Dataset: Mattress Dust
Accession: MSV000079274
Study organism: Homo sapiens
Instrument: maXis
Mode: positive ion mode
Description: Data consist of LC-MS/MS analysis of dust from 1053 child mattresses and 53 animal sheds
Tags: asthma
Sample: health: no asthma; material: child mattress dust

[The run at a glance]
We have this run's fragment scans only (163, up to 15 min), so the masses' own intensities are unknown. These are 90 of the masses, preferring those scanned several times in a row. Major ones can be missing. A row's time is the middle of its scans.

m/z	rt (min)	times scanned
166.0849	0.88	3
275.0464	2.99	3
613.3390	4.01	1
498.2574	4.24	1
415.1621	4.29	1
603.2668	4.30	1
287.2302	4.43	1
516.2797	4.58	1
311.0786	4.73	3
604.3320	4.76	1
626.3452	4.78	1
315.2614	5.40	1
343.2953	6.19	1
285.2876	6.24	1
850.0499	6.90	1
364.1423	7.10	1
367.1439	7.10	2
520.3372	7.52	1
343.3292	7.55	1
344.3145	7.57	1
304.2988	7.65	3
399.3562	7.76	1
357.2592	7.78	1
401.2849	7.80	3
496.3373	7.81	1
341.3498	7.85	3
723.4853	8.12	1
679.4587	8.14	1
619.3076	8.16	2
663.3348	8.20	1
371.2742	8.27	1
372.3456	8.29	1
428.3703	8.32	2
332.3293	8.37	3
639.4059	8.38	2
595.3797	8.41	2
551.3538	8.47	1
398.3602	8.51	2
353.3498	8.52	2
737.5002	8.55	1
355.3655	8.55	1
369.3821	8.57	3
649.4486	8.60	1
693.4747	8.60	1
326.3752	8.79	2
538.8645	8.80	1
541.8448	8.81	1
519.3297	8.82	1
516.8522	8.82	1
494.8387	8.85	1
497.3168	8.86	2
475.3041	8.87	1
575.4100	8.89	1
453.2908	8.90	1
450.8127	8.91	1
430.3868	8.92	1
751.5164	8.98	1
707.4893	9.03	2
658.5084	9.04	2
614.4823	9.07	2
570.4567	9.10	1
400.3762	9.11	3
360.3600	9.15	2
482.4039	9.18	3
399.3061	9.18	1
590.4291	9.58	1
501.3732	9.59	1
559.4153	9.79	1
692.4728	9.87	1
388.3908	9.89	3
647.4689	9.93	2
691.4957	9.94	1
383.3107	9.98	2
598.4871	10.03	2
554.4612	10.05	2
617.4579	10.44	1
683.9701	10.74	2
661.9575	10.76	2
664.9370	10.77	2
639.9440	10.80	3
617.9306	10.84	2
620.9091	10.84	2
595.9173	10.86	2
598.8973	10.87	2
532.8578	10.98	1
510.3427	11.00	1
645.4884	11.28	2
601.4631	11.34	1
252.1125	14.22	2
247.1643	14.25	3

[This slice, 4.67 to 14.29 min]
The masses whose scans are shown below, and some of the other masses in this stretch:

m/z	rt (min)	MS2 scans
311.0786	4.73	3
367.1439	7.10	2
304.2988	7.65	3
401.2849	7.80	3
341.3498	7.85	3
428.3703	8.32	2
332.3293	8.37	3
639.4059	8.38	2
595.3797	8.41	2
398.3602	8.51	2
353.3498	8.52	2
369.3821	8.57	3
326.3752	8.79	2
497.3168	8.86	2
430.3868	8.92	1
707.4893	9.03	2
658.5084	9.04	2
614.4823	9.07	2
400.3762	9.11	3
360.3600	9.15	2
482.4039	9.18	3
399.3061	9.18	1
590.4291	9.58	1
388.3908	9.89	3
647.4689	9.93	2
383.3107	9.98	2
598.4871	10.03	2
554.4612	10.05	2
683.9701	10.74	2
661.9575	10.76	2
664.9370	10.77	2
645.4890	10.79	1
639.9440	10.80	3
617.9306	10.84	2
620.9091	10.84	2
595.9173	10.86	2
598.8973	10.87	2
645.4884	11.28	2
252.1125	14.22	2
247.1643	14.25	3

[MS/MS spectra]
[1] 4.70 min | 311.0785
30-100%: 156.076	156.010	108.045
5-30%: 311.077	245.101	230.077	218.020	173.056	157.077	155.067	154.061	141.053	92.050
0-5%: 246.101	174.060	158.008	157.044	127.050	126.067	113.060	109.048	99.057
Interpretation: Likely Sulfadimethoxine, COc1cc(NS(=O)(=O)c2ccc(N)cc2)nc(OC)n1 (C12H14N4O4S, [M+H]+). Class: Benzene and substituted derivatives. This scan alone may not settle the call.
Annotated peaks: 92.050 C6H6N+ | 108.045 C6H6NO+ | 154.061 C6H8N3O2+ | 156.010 C6H6NO2S+ | 156.076 C6H10N3O2+ | 157.044 C6H9N2OS+ | 173.056 C6H9N2O4+ | 245.101 C12H13N4O2+ | 311.077 C12H15N4O4S+ (precursor)
Structure candidates for C12H14N4O4S [M+H]+, most likely first: Sulfadimethoxine, COc1cc(NS(=O)(=O)c2ccc(N)cc2)nc(OC)n1 0.73 | sulphamoprine, COc1cc(OC)nc(NS(=O)(=O)c2ccc(N)cc2)n1 0.08 | Sulfadoxine, COc1ncnc(NS(=O)(=O)c2ccc(N)cc2)c1OC 0.05 | not listed 0.14

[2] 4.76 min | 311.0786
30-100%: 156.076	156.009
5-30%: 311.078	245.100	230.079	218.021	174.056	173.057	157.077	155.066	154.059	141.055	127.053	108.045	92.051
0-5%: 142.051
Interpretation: Likely Sulfadimethoxine, COc1cc(NS(=O)(=O)c2ccc(N)cc2)nc(OC)n1 (C12H14N4O4S, [M+H]+). This scan alone may not settle the call.
Annotated peaks: 92.051 C6H6N+ | 108.045 C6H6NO+ | 127.053 C10H7+ | 141.055 C7H9O3+ | 142.051 C6H8NO3+ | 154.059 C6H8N3O2+ | 156.076 C6H10N3O2+ | 173.057 C6H9N2O4+ | 311.078 C12H15N4O4S+ (precursor)
Structure candidates for C12H14N4O4S [M+H]+, most likely first: Sulfadimethoxine, COc1cc(NS(=O)(=O)c2ccc(N)cc2)nc(OC)n1 0.73 | sulphamoprine, COc1cc(OC)nc(NS(=O)(=O)c2ccc(N)cc2)n1 0.08 | Sulfadoxine, COc1ncnc(NS(=O)(=O)c2ccc(N)cc2)c1OC 0.05 | not listed 0.14

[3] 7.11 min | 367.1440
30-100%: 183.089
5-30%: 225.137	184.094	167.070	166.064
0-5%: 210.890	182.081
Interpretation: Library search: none. Tentative formulas, best first: C16H23N4O4S+ 0.12.

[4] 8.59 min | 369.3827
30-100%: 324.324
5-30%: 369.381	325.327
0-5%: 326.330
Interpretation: [M+H]+ of C23H48N2O; probably Stearamidopropyl dimethylamine, CCCCCCCCCCCCCCCCCC(=O)NCCCN(C)C or a near isomer. Class: Fatty Acyls.
Annotated peaks: 324.324 C21H42NO+ | 369.381 C23H49N2O+ (precursor)

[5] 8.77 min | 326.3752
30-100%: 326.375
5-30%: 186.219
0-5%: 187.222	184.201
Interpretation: Ion formula C22H48N+; adduct and structure open. This scan alone may not settle the call.

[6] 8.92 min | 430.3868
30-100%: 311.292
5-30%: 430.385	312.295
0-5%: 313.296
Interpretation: Tentatively bis(2-hydroxyethyl)-methyl-(2-octadecanoyloxyethyl)azanium, CCCCCCCCCCCCCCCCCC(=O)OCC[N+](C)(CCO)CCO or a related isomer (C25H52NO4, [M]+).
Annotated peaks: 311.292 C20H39O2+ | 430.385 C25H52NO4+ (precursor)

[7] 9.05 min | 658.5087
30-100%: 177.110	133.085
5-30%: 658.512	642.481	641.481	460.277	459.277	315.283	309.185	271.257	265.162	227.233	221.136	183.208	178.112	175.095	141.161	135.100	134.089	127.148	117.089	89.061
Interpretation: Tentatively C13-Alcohol-10-ethoxylate, CCCCCCCCCCCCCOCCOCCOCCOCCOCCOCCOCCOCCOCCOCCO or a related isomer (C33H68O11, [M+NH4]+).
Annotated peaks: 89.061 C4H9O2+ | 117.089 C6H13O2+ | 127.148 C9H19+ | 133.085 C6H13O3+ | 135.100 C6H15O3+ | 175.095 C8H15O4+ | 177.110 C8H17O4+ | 265.162 C12H25O6+ | 309.185 C21H25O2+ | 459.277 C20H43O11+ | 641.481 C33H69O11+ | 642.481 C32H68NO11+ | 658.512 C33H72NO11+ (precursor)
Structure candidates for C33H68O11 [M+NH4]+, most likely first: C13-Alcohol-10-ethoxylate, CCCCCCCCCCCCCOCCOCCOCCOCCOCCOCCOCCOCCOCCOCCO 0.41 | CC(C)CCCCCCCCCCOCCOCCOCCOCCOCCOCCOCCOCCOCCOCCO 0.04 | not listed 0.55

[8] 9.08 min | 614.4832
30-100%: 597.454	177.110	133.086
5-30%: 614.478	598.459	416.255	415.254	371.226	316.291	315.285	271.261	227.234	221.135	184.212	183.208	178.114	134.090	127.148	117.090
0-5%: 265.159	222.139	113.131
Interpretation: Tentatively CCCCCCCCCCCCCOCCOCCOCCOCCOCCOCCOCCOCCOCCO or a related isomer (C31H64O10, [M+NH4]+). Class: Organooxygen compounds.
Annotated peaks: 113.131 C8H17+ | 117.090 C6H13O2+ | 127.148 C9H19+ | 133.086 C6H13O3+ | 177.110 C8H17O4+ | 227.234 C15H31O+ | 265.159 C19H21O+ | 271.261 C17H35O2+ | 371.226 C16H35O9+ | 415.254 C18H39O10+ | 597.454 C31H65O10+ | 614.478 C31H68NO10+ (precursor)
Structure candidates for C31H64O10 [M+NH4]+, most likely first: CCCCCCCCCCCCCOCCOCCOCCOCCOCCOCCOCCOCCOCCO 0.37 | CC(C)CCCCCCCCCCOCCOCCOCCOCCOCCOCCOCCOCCOCCO 0.06 | CCCCCCCCCCC(C)COCCOCCOCCOCCOCCOCCOCCOCCOCCO 0.04 | not listed 0.53

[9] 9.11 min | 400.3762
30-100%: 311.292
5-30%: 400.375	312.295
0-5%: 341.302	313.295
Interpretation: Tentatively 2-hydroxyethyl-dimethyl-(2-octadecanoyloxyethyl)azanium, CCCCCCCCCCCCCCCCCC(=O)OCC[N+](C)(C)CCO or a related isomer (C24H50NO3, [M]+).
Annotated peaks: 311.292 C20H39O2+ | 341.302 C21H41O3+ | 400.375 C24H50NO3+ (precursor)

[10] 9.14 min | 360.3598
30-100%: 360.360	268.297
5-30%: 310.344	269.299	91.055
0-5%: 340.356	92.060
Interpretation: Tentatively Cetalkonium, CCCCCCCCCCCCCCCC[N+](C)(C)Cc1ccccc1 or a related isomer (C25H46N, [M]+). Class: Benzene and substituted derivatives. This scan alone may not settle the call.
Annotated peaks: 91.055 C7H7+ | 268.297 C18H38N+ | 310.344 C21H44N+ | 360.360 C25H46N+ (precursor)

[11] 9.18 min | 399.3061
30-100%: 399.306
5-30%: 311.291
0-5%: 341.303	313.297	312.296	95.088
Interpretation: Tentatively 2-[2-[2-(2-tridecan-7-yloxyethoxy)ethoxy]ethoxy]ethanol, CCCCCCC(CCCCCC)OCCOCCOCCOCCO or a related isomer (C21H44O5, [M+Na]+). Class: Organooxygen compounds. This ion alone may not settle the call.
Annotated peaks: 311.291 C20H39O2+ | 341.303 C21H41O3+ | 399.306 C21H44NaO5+ (precursor)

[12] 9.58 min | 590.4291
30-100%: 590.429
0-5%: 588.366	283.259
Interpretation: Best ion formula, uncertain: C30H62NaO9+. What was isolated is the M+1 isotope of that ion.

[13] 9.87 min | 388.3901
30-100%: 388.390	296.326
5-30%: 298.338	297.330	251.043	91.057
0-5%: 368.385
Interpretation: Ion formula C27H50N+; adduct and structure open. This scan alone may not settle the call. Some main peaks are unassigned, so the spectrum may be mixed.

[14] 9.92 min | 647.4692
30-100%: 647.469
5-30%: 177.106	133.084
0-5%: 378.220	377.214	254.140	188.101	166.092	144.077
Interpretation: Best ion formula, uncertain: C33H68NaO10+. This scan alone may not settle the call.

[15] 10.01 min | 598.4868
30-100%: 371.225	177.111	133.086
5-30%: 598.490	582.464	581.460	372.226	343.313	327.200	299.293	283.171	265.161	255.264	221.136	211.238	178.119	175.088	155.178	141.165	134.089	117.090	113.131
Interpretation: Tentatively CCCCCCCCCCCCCCCOCCOCCOCCOCCOCCOCCOCCOCCO or a related isomer (C31H64O9, [M+NH4]+). Class: Organooxygen compounds.
Annotated peaks: 113.131 C8H17+ | 117.090 C6H13O2+ | 141.165 C10H21+ | 155.178 C11H23+ | 299.293 C19H39O2+ | 327.200 C14H31O8+ | 371.225 C16H35O9+ | 581.460 C31H65O9+ | 598.490 C31H68NO9+ (precursor)
Structure candidates for C31H64O9 [M+NH4]+, most likely first: CCCCCCCCCCCCCCCOCCOCCOCCOCCOCCOCCOCCOCCO 0.41 | not listed 0.59

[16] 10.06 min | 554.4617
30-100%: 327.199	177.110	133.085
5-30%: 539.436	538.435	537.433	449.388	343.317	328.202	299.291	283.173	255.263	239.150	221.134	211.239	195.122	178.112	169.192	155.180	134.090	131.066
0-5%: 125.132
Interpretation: Tentatively CCCCCCCCCCCCCCCOCCOCCOCCOCCOCCOCCOCCO or a related isomer (C29H60O8, [M+NH4]+). Class: Organooxygen compounds.
Annotated peaks: 125.132 C9H17+ | 155.180 C11H23+ | 195.122 C8H19O5+ | 239.150 C10H23O6+ | 283.173 C12H27O7+ | 299.291 C19H39O2+ | 327.199 C14H31O8+ | 449.388 C25H53O6+ | 537.433 C29H61O8+

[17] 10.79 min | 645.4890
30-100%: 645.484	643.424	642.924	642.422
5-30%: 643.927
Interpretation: Best ion formula, uncertain: C34H70NaO9+. This ion alone may not settle the call. Some main peaks are unassigned, so the spectrum may be mixed.

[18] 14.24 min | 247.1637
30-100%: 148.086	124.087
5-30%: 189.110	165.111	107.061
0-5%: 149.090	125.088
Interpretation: Best ion formula, uncertain: C12H19N6+.
Annotated peaks: 107.061 C6H7N2+ | 124.087 C6H10N3+ | 148.086 C8H10N3+

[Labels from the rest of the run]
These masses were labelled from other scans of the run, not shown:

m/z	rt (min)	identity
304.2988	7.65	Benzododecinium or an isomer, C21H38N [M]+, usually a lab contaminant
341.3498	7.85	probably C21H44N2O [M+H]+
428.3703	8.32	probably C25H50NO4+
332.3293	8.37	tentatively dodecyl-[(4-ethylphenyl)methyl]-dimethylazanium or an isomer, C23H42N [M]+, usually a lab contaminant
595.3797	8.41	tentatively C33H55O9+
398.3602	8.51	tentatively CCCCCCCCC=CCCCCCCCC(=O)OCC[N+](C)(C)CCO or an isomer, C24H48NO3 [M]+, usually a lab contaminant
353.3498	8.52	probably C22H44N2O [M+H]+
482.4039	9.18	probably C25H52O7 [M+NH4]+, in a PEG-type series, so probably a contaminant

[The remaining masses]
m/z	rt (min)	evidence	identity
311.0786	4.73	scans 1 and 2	likely Sulfadimethoxine, C12H14N4O4S [M+H]+, often an added standard
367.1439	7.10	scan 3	not assigned
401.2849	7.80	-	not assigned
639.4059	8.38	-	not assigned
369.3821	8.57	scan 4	likely Stearamidopropyl dimethylamine or an isomer, C23H48N2O [M+H]+, usually a lab contaminant
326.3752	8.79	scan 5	probably C22H48N+
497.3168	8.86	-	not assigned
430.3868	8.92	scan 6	tentatively bis(2-hydroxyethyl)-methyl-(2-octadecanoyloxyethyl)azanium or an isomer, C25H52NO4 [M]+, usually a lab contaminant
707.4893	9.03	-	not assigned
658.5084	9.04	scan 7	tentatively C13-Alcohol-10-ethoxylate or an isomer, C33H68O11 [M+NH4]+, usually a lab contaminant
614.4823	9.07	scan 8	tentatively CCCCCCCCCCCCCOCCOCCOCCOCCOCCOCCOCCOCCOCCO or an isomer, C31H64O10 [M+NH4]+, usually a lab contaminant
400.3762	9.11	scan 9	tentatively 2-hydroxyethyl-dimethyl-(2-octadecanoyloxyethyl)azanium or an isomer, C24H50NO3 [M]+, usually a lab contaminant
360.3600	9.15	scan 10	tentatively Cetalkonium or an isomer, C25H46N [M]+, usually a lab contaminant
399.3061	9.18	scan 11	tentatively 2-[2-[2-(2-tridecan-7-yloxyethoxy)ethoxy]ethoxy]ethanol or an isomer, C21H44O5 [M+Na]+, usually a lab contaminant
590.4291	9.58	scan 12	perhaps an isotope peak of C30H62NaO9+
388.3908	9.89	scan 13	probably C27H50N+ (the spectrum may be mixed)
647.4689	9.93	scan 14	tentatively C33H68NaO10+
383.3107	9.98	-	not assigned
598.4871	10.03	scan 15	tentatively CCCCCCCCCCCCCCCOCCOCCOCCOCCOCCOCCOCCOCCO or an isomer, C31H64O9 [M+NH4]+, usually a lab contaminant
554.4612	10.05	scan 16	tentatively CCCCCCCCCCCCCCCOCCOCCOCCOCCOCCOCCOCCO or an isomer, C29H60O8 [M+NH4]+, usually a lab contaminant
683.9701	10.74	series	probably a PEG-type polymer or detergent, in a series with steps of C2H4O
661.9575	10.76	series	probably a PEG-type polymer or detergent, in a series with steps of C2H4O
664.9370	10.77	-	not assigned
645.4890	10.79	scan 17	tentatively C34H70NaO9+ (the spectrum may be mixed)
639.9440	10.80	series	probably a PEG-type polymer or detergent, in a series with steps of C2H4O
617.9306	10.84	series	probably a PEG-type polymer or detergent, in a series with steps of C2H4O
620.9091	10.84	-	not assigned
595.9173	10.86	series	probably a PEG-type polymer or detergent, in a series with steps of C2H4O
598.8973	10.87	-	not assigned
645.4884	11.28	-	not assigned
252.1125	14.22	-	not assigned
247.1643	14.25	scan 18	tentatively C12H19N6+